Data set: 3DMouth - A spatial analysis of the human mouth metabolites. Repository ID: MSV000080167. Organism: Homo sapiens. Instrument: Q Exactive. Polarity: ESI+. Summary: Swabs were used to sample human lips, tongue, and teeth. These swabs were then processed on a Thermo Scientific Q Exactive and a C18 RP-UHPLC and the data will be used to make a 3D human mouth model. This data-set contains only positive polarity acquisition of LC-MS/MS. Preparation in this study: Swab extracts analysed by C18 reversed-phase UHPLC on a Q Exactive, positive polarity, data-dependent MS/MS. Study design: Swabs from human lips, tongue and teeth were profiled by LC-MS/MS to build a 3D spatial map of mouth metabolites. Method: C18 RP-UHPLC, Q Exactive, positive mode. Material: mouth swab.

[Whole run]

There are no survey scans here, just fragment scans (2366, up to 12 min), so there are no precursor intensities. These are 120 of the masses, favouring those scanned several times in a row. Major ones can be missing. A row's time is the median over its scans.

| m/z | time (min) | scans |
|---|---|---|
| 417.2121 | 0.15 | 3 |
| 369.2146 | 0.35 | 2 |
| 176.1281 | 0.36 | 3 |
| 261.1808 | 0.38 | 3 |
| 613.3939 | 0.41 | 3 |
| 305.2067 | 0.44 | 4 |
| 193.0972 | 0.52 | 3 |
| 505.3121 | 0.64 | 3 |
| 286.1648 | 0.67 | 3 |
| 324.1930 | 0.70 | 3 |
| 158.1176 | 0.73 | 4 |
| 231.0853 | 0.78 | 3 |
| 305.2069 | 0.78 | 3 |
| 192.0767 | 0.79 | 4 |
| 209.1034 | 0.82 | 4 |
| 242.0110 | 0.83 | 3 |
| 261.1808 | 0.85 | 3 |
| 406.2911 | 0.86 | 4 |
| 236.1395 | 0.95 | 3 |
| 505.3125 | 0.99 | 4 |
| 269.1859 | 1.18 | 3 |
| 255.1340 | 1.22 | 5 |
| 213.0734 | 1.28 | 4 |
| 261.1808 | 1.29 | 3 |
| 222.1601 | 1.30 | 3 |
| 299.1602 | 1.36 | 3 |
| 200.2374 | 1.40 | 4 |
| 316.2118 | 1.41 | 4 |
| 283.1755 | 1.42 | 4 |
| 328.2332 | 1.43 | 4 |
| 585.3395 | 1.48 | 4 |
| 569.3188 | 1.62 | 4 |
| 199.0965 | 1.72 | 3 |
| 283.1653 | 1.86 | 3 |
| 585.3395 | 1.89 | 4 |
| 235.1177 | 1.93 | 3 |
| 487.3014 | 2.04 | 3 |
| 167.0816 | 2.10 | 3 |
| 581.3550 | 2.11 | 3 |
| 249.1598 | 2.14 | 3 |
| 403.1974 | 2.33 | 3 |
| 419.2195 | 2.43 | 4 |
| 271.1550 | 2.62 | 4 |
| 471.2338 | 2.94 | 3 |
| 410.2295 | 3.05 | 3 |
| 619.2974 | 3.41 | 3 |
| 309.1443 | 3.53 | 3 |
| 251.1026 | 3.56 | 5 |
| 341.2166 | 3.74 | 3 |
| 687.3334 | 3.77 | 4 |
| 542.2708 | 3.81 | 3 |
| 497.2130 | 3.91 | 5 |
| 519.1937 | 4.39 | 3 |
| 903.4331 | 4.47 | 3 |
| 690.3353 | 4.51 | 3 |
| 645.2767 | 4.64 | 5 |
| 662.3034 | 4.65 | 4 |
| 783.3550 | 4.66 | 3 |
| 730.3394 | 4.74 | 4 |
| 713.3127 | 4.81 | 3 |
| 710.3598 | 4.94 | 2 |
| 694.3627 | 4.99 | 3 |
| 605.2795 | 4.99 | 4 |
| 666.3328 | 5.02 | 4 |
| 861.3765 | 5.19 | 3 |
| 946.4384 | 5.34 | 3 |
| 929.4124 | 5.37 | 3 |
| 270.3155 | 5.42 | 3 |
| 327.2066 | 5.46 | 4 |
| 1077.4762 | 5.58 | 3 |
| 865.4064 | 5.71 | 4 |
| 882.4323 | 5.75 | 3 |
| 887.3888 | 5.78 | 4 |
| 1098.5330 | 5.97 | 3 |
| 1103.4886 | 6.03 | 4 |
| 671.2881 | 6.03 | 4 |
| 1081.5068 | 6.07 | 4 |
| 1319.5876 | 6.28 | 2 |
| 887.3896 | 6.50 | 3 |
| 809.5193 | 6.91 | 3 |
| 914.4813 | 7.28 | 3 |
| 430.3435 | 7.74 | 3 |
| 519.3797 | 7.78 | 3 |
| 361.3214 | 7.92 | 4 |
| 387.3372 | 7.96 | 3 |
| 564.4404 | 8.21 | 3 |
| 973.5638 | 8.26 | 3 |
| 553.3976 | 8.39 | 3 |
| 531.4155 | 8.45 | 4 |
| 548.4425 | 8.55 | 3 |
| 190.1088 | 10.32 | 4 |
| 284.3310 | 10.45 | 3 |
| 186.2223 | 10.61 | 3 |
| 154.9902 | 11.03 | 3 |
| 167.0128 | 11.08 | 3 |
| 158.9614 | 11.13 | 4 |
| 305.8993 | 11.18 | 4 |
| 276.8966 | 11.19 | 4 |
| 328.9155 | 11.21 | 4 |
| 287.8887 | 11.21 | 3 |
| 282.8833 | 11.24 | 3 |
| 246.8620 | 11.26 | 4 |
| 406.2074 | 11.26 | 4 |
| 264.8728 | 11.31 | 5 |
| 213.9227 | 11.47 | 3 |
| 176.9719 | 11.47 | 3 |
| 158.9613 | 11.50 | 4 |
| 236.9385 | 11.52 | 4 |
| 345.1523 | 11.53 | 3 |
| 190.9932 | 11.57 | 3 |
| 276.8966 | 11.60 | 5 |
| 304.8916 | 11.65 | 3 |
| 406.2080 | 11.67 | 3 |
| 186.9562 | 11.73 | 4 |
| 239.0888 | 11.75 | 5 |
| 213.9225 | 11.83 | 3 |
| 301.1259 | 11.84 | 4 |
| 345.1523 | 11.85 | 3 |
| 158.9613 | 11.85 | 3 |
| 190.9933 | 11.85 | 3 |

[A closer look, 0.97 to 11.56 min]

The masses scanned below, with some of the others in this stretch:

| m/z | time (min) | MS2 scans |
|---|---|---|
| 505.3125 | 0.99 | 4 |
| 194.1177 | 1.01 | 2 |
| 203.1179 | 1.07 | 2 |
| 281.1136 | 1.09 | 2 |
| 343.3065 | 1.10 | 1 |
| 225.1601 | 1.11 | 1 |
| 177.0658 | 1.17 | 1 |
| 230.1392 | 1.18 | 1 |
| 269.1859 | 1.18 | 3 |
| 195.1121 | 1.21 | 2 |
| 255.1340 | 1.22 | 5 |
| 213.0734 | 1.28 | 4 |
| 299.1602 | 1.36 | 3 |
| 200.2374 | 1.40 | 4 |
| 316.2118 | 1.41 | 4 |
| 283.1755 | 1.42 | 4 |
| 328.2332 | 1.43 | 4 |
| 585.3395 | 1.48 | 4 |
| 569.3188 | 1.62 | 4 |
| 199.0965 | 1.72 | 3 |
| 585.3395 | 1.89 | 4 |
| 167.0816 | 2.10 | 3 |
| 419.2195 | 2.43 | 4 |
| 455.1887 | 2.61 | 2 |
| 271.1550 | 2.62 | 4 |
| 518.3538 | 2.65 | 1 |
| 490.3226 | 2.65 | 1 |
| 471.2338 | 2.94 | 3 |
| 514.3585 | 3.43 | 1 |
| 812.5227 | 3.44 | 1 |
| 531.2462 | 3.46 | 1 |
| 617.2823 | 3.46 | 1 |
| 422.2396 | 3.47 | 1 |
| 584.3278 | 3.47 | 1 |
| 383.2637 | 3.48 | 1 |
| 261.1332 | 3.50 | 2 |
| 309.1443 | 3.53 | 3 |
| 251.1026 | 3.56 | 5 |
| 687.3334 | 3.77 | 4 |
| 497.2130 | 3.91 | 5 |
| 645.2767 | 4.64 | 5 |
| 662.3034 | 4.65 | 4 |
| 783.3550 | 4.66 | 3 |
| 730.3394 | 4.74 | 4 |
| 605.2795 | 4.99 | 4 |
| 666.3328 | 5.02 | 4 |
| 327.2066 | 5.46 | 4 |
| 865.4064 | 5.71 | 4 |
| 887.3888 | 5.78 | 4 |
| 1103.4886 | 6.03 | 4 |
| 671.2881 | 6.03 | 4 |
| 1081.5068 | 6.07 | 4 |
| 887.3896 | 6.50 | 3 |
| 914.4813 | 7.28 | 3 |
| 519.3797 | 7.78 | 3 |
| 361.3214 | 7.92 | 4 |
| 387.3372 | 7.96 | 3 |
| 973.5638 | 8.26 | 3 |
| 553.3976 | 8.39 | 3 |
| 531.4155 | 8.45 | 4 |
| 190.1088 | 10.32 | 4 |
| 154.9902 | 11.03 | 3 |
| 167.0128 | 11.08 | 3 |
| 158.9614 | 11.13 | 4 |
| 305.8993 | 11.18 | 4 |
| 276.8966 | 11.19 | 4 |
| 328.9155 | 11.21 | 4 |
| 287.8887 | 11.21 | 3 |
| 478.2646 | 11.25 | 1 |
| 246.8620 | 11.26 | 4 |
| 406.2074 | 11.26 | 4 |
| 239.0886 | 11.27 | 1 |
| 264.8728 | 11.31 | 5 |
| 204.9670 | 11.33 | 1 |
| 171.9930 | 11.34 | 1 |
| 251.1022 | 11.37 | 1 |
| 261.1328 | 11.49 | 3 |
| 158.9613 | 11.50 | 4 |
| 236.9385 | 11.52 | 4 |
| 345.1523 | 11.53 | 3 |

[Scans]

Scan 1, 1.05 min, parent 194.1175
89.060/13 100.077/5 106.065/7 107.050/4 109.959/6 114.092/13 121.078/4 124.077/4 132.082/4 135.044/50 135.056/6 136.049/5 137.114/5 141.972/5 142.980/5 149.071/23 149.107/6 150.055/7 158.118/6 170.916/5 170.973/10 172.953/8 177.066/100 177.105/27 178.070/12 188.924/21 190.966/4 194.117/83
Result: Composition C11H16NO2+; not identified further. Much of the strong signal is not assigned to this ion.

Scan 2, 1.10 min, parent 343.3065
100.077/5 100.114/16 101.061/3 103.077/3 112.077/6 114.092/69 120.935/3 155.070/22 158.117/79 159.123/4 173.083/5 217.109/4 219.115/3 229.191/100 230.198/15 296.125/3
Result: Fragments with one fitting formula: 112.077 C6H10NO+, 100.114 C6H14N+. No formula scored well. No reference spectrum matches.

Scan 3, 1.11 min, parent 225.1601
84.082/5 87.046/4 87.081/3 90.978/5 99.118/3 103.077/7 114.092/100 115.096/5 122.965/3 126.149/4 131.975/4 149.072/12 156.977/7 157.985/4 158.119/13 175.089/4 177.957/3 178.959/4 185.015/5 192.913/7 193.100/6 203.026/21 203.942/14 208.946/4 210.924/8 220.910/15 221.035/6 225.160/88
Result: Tentative composition C12H21N2O2+. Confidence 0.75.
Annotated peaks: 84.082 C5H10N+; 103.077 C5H11O2+; 114.092 C6H12NO+; 158.119 C8H16NO2+; 225.160 C12H21N2O2+ precursor

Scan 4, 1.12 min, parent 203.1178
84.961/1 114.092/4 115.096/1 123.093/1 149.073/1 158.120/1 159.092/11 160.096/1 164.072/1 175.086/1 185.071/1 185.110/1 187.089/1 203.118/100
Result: Tentative composition C12H15N2O+. Confidence 0.75.
Annotated peaks: 114.092 C6H12NO+; 123.093 C7H11N2+; 149.073 C8H9N2O+; 159.092 C10H11N2+; 175.086 C10H11N2O+; 203.118 C12H15N2O+ precursor

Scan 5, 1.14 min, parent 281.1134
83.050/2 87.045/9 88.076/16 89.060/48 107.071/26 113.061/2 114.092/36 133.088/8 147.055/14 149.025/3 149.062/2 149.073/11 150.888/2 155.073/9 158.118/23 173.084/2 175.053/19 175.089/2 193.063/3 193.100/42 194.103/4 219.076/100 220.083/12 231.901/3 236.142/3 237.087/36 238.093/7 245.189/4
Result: Tentative composition C13H17N2O5+. A better scan would help confirm this. Confidence 0.72.
Annotated peaks: 87.045 C4H7O2+; 88.076 C4H10NO+; 89.060 C4H9O2+; 107.071 C4H11O3+; 114.092 C6H12NO+; 147.055 C8H7N2O+; 219.076 C11H11N2O3+; 237.087 C11H13N2O4+
Structure candidates for C13H18N2O6 [M+H-H2O]+, most likely first: Cc1ccc(NC(=O)OCCO)cc1NC(=O)OCCO (16%); other (84%)

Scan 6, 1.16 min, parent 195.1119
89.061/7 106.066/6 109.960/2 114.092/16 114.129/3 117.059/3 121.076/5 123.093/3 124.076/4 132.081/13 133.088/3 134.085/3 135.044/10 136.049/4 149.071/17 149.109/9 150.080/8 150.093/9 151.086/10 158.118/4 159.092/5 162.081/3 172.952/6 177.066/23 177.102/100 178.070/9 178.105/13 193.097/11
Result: Mass differences fit H2O to 177.102, C2H6O to 149.071. Fragments with one fitting formula: 132.081 C9H10N+, 106.066 C7H8N+, 89.061 C4H9O2+. No formula scored well. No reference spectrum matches.

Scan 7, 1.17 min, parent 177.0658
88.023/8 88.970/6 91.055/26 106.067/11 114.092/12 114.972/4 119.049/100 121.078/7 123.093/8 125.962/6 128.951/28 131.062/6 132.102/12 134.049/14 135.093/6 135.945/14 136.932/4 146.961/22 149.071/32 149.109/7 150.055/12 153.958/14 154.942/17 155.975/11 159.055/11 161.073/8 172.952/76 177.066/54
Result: C9H9N2O2+; most likely C9H8N2O2 as [M+H]+. No structure assigned. Confidence 0.82.
Annotated peaks: 91.055 C7H7+; 106.067 C7H8N+; 119.049 C8H7O+; 121.078 C7H9N2+; 131.062 C8H7N2+; 134.049 C7H6N2O+•; 149.071 C8H9N2O+; 150.055 C8H8NO2+; 159.055 C9H7N2O+; 177.066 C9H9N2O2+ precursor

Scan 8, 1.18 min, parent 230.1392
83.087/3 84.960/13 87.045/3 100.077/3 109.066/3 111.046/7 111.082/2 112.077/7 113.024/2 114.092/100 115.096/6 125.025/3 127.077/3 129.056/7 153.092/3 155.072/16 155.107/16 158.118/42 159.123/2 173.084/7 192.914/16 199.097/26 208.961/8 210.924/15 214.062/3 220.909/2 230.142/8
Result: Tentative composition C11H20NO4+. The call may need more than this one scan. Confidence 0.66.
Annotated peaks: 111.046 C6H7O2+; 129.056 C6H9O3+; 155.107 C9H15O2+; 158.118 C8H16NO2+; 199.097 C10H15O4+; 230.142 C11H20NO4+ precursor

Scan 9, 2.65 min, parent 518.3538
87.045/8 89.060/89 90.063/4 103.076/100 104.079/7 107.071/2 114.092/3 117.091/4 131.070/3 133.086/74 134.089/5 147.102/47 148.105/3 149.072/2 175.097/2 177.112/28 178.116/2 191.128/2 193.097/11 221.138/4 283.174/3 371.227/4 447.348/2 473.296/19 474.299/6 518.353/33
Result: Mass differences fit C2H7N to 473.296. Fragments with one fitting formula: 89.060 C4H9O2+, 87.045 C4H7O2+. Commonly read as 89.060 (polyethylene glycol unit), though other structures fit. No formula scored well. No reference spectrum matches.

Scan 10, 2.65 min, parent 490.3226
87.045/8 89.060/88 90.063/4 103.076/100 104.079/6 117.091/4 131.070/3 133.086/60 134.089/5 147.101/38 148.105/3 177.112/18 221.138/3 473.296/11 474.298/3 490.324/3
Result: Likely COCCOCCOCCOCCOCCOCCOCCOCCOCCOCCO (C21H44O11, [M+NH4]+). Confidence 0.75.
Annotated peaks: 87.045 C4H7O2+; 89.060 C4H9O2+; 103.076 C5H11O2+ (*CCOCCOC); 133.086 C6H13O3+; 147.101 C7H15O3+ (*CCOCCOCCOC); 177.112 C8H17O4+; 473.296 C21H45O11+; 490.324 C21H48NO11+ precursor
Structure candidates for C21H44O11 [M+NH4]+, most likely first: COCCOCCOCCOCCOCCOCCOCCOCCOCCOCCO (75%); other (25%)

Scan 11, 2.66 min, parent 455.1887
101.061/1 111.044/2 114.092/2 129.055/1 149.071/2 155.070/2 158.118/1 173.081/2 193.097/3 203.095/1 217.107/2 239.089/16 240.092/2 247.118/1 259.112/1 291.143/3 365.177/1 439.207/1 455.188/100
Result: Tentative composition C20H32NaO10+. Confidence 0.73.
Annotated peaks: 111.044 C6H7O2+; 129.055 C6H9O3+; 239.089 C10H16NaO5+; 455.188 C20H32NaO10+ precursor

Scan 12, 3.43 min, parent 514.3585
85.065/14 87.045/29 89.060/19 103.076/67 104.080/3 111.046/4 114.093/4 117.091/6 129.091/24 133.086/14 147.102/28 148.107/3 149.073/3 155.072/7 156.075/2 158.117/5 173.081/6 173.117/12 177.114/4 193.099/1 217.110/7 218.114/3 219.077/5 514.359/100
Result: Fragments with one fitting formula: 114.093 C6H12NO+, 111.046 C6H7O2+, 89.060 C4H9O2+, 87.045 C4H7O2+. Commonly read as 89.060 (polyethylene glycol unit), though other structures fit. No formula scored well. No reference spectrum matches.

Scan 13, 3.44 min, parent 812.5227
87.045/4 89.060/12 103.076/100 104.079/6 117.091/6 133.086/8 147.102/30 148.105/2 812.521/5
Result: [M+NH4]+ of C36H74O18; best candidate, uncertain: COCCOCCOCCOCCOCCOCCOCCOCCOCCOCCOCCOCCOCCOCCOCCOCCOCCOC. Confidence 0.58.
Annotated peaks: 89.060 C4H9O2+; 103.076 C5H11O2+; 117.091 C6H13O2+; 133.086 C6H13O3+; 147.102 C7H15O3+; 812.521 C36H78NO18+ precursor
Structure candidates for C36H74O18 [M+NH4]+, most likely first: COCCOCCOCCOCCOCCOCCOCCOCCOCCOCCOCCOCCOCCOCCOCCOCCOCCOC (58%); COCCOCCOCCOCCOCCOCC(COCCOCCOCCOCCOCCOC)OCCOCCOCCOCCOCCOC (5%); other (37%)

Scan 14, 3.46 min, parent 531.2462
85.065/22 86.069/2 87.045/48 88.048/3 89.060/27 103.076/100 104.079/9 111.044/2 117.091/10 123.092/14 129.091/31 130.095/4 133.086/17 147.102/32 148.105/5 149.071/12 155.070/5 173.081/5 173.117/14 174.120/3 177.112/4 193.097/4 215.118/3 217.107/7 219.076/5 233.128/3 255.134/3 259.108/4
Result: Fragments with one fitting formula: 123.092 C7H11N2+, 89.060 C4H9O2+, 87.045 C4H7O2+. Commonly read as 89.060 (polyethylene glycol unit), though other structures fit. Ranked ion formulas (unconfirmed): C26H35N4O8+ 0.09. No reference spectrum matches.

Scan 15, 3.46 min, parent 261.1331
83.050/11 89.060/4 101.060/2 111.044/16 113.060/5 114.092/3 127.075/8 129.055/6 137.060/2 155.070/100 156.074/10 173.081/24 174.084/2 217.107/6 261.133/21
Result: Probably not a sample metabolite as such: magnesium adduct ion, MgC12H19N3O2+. Confidence 0.65.

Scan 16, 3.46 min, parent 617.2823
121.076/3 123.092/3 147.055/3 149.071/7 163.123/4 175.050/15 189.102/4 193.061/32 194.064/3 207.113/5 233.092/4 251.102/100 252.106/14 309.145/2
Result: Tentative composition C30H41N4O10+. Confidence 0.84.
Annotated peaks: 149.071 C8H9N2O+; 175.050 C9H7N2O2+; 189.102 C11H13N2O+; 193.061 C9H9N2O3+; 207.113 C11H15N2O2+; 251.102 C12H15N2O4+

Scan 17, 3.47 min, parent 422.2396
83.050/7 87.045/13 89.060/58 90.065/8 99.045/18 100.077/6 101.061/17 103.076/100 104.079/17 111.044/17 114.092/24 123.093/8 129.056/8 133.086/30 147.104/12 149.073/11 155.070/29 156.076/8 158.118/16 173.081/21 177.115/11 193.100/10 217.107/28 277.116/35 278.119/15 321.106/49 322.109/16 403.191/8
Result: Tentative composition C19H36NO9+. Confidence 0.75.
Annotated peaks: 83.050 C5H7O+; 87.045 C4H7O2+; 89.060 C4H9O2+; 99.045 C5H7O2+; 101.061 C5H9O2+; 103.076 C5H11O2+; 111.044 C6H7O2+; 129.056 C6H9O3+; 133.086 C6H13O3+; 158.118 C8H16NO2+; 177.115 C11H15NO+•; 217.107 C10H17O5+

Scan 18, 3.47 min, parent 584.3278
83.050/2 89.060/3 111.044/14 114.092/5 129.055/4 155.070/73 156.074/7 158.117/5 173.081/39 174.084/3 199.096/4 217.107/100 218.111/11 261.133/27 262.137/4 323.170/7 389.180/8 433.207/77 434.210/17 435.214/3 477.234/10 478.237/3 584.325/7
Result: C26H50NO13+; most likely C26H46O13 as [M+NH4]+. No structure assigned. Confidence 0.71.
Annotated peaks: 111.044 C6H7O2+; 129.055 C6H9O3+; 158.117 C8H16NO2+; 199.096 C10H15O4+; 217.107 C10H17O5+; 261.133 C12H21O6+; 323.170 C14H27O8+; 584.325 C26H50NO13+ precursor
Structure candidates for C26H46O13 [M+NH4]+, most likely first: CCOCCOCCOC(=O)CCCCC(=O)OCCOCCOC(=O)CCCCC(=O)OCCOCCO (in silico) (12%); other (88%)

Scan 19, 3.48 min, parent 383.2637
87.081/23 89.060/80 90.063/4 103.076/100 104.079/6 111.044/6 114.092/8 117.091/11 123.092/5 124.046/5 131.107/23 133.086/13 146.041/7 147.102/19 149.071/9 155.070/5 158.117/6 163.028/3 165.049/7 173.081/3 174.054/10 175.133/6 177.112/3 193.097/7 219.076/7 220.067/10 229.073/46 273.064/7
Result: [M+H]+ of C18H38O8; best candidate, uncertain: CCCOCCOCCOCCOCCOCCOCCOCCOC. Confidence 0.50. Likely class: Organooxygen compounds.
Annotated peaks: 87.081 C5H11O+; 89.060 C4H9O2+; 103.076 C5H11O2+; 111.044 C6H7O2+; 117.091 C6H13O2+; 131.107 C7H15O2+; 133.086 C6H13O3+; 147.102 C7H15O3+; 175.133 C9H19O3+
Structure candidates for C18H38O8 [M+H]+, most likely first: CCCOCCOCCOCCOCCOCCOCCOCCOC (50%); COCCOCCOCCOCCOCCOCCOCCOC(C)C (13%); other (37%)

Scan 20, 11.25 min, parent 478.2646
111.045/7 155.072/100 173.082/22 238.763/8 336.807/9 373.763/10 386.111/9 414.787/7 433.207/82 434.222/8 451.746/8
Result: Mass differences fit C2H7N to 433.207. Fragments with one fitting formula: 111.045 C6H7O2+. No formula scored well. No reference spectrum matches.

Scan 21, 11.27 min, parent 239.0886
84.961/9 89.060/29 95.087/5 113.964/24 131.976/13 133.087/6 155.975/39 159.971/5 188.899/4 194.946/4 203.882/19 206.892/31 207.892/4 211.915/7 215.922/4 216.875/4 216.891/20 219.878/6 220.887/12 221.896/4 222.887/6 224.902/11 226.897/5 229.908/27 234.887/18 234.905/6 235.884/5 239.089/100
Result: Composition C10H16NaO5+; not identified further. This ion alone may not settle the call. Much of the strong signal is not assigned to this ion.

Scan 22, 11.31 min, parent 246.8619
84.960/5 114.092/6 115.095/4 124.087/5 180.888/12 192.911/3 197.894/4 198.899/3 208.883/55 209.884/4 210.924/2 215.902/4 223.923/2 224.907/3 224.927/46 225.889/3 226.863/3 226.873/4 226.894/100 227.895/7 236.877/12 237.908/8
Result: Reads as inorganic or metal-containing ion. Confidence 0.80.

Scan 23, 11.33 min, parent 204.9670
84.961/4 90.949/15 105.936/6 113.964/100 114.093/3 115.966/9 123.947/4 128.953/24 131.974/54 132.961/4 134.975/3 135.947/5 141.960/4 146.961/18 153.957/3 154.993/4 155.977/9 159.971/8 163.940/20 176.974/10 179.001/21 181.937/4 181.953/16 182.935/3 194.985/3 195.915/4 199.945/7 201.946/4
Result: Reads as inorganic or metal-containing ion. Confidence 0.80.

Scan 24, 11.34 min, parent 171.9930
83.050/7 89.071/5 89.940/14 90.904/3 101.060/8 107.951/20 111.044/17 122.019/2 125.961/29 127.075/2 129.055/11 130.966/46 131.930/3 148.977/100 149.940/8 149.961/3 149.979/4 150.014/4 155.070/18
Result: Reads as inorganic or metal-containing ion. Confidence 0.80.

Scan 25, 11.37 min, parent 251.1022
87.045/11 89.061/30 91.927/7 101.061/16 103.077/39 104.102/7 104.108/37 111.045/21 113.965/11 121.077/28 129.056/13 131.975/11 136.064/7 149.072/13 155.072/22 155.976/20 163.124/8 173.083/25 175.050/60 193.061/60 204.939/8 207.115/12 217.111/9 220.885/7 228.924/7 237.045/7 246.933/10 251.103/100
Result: C12H15N2O4+; most likely C12H14N2O4 as [M+H]+. No structure assigned. Confidence 0.85.
Annotated peaks: 87.045 C4H7O2+; 89.061 C4H9O2+; 101.061 C5H9O2+; 111.045 C6H7O2+; 121.077 C7H9N2+; 129.056 C6H9O3+; 136.064 C7H8N2O+•; 149.072 C8H9N2O+; 163.124 C10H15N2+; 175.050 C9H7N2O2+; 193.061 C9H9N2O3+; 207.115 C11H15N2O2+; 251.103 C12H15N2O4+ precursor

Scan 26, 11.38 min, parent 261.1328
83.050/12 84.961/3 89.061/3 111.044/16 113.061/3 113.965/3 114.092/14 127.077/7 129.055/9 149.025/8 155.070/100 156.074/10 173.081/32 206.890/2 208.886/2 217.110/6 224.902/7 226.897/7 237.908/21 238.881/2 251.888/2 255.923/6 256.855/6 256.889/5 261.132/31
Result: Probably not a sample metabolite as such: magnesium adduct ion, MgC12H19N3O2+. Confidence 0.65.

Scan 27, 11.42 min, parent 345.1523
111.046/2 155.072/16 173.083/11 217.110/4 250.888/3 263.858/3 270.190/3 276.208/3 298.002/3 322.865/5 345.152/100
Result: Fragments with one fitting formula: 111.046 C6H7O2+. No formula scored well. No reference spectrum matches.

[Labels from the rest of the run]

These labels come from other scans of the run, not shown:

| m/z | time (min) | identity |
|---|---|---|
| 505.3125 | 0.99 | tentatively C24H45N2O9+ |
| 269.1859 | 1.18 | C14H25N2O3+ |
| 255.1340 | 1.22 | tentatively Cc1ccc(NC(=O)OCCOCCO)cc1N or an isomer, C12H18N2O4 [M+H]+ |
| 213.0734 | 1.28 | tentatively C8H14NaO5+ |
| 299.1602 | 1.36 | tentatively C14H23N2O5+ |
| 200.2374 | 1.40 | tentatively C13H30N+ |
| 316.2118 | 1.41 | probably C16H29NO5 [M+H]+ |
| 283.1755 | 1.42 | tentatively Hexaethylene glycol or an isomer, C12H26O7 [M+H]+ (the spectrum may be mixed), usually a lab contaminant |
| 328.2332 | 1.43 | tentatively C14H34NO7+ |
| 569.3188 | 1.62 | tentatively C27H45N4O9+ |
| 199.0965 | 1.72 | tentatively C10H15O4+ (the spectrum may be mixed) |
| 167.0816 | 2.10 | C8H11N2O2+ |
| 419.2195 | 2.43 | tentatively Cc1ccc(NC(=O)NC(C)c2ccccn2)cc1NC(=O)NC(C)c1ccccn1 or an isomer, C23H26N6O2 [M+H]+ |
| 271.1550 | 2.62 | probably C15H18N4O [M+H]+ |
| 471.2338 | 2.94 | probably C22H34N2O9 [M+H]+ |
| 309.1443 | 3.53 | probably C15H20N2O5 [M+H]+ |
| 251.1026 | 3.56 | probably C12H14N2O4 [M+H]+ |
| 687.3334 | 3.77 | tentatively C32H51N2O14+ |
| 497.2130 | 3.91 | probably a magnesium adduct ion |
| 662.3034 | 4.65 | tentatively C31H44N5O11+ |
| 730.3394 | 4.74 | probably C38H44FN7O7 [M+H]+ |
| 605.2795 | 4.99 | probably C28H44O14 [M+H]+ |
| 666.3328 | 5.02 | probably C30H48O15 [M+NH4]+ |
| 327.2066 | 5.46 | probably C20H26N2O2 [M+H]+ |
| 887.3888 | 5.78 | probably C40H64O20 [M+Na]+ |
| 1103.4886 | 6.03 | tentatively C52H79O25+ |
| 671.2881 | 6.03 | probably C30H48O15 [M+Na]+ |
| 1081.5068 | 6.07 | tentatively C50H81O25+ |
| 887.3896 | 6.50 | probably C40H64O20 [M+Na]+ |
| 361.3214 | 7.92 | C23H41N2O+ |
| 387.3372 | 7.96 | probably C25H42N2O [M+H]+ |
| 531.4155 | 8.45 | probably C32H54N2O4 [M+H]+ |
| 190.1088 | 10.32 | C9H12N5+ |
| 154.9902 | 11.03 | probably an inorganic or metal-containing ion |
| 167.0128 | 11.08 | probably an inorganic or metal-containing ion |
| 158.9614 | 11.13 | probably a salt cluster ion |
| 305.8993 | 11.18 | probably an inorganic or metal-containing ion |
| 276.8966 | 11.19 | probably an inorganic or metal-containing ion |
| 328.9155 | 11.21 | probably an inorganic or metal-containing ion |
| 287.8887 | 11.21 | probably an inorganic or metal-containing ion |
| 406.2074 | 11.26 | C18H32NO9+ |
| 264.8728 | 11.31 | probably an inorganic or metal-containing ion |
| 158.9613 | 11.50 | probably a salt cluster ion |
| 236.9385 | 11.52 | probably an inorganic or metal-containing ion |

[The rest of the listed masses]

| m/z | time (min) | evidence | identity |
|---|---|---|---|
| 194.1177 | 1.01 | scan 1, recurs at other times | probably C11H16NO2+ (the spectrum may be mixed) (perhaps background, or a peak's tail) |
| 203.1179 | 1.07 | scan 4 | tentatively C12H15N2O+ |
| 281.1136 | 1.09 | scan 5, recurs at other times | tentatively C13H17N2O5+ (perhaps background, or a peak's tail) |
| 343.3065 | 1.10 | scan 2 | no label |
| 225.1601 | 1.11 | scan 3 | tentatively C12H21N2O2+ |
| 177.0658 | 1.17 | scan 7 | probably C9H8N2O2 [M+H]+ |
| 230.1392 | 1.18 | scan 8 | tentatively C11H20NO4+ |
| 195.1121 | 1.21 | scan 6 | no label |
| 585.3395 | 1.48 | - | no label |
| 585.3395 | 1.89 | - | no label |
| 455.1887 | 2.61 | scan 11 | tentatively C20H32NaO10+ |
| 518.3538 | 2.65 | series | likely a PEG-type polymer or detergent, one of a series 44.026 Da apart in neutral mass |
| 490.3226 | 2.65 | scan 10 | likely COCCOCCOCCOCCOCCOCCOCCOCCOCCOCCO, C21H44O11 [M+NH4]+, usually a lab contaminant |
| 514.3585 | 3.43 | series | likely a PEG-type polymer or detergent, one of a series 44.026 Da apart in neutral mass |
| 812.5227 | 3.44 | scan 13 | tentatively COCCOCCOCCOCCOCCOCCOCCOCCOCCOCCOCCOCCOCCOCCOCCOCCOCCOC, C36H74O18 [M+NH4]+, usually a lab contaminant |
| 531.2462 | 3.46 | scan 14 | no label |
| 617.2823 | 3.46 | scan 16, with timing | probably [2M+H]+ of the molecule that gives 309.1443 (C15H20N2O5) |
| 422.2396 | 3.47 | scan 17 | tentatively C19H36NO9+ |
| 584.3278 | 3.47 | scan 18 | probably C26H46O13 [M+NH4]+ |
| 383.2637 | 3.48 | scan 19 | tentatively CCCOCCOCCOCCOCCOCCOCCOCCOC, C18H38O8 [M+H]+, usually a lab contaminant |
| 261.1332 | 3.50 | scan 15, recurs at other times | probably a magnesium adduct ion (perhaps background, or a peak's tail) |
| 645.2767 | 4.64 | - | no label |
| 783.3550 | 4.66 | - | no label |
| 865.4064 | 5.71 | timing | probably [M+H]+ of the molecule that gives 887.3888 (C40H64O20) |
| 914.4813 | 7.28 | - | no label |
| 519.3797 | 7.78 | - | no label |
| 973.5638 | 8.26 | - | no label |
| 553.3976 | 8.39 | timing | probably [M+Na]+ of the molecule that gives 531.4155 (C32H54N2O4) |
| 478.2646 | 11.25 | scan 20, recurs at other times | no label (perhaps background, or a peak's tail) |
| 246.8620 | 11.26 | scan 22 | probably an inorganic or metal-containing ion |
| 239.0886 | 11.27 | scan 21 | probably C10H16NaO5+ (the spectrum may be mixed) |
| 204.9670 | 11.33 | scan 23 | probably an inorganic or metal-containing ion |
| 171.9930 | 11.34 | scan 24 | probably an inorganic or metal-containing ion |
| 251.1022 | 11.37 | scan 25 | probably C12H14N2O4 [M+H]+ |
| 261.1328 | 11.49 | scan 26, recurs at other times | probably a magnesium adduct ion (perhaps background, or a peak's tail) |
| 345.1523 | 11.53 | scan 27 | no label |

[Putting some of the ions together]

- At 3.53 min, 2 masses probably come from one molecule, C15H20N2O5: 309.1443 [M+H]+ and 617.2823 [2M+H]+.
- At 5.78 min, 2 masses probably come from one molecule, C40H64O20: 887.3888 [M+Na]+ and 865.4064 [M+H]+.
- At 8.45 min, 2 masses probably come from one molecule, C32H54N2O4: 531.4155 [M+H]+ and 553.3976 [M+Na]+.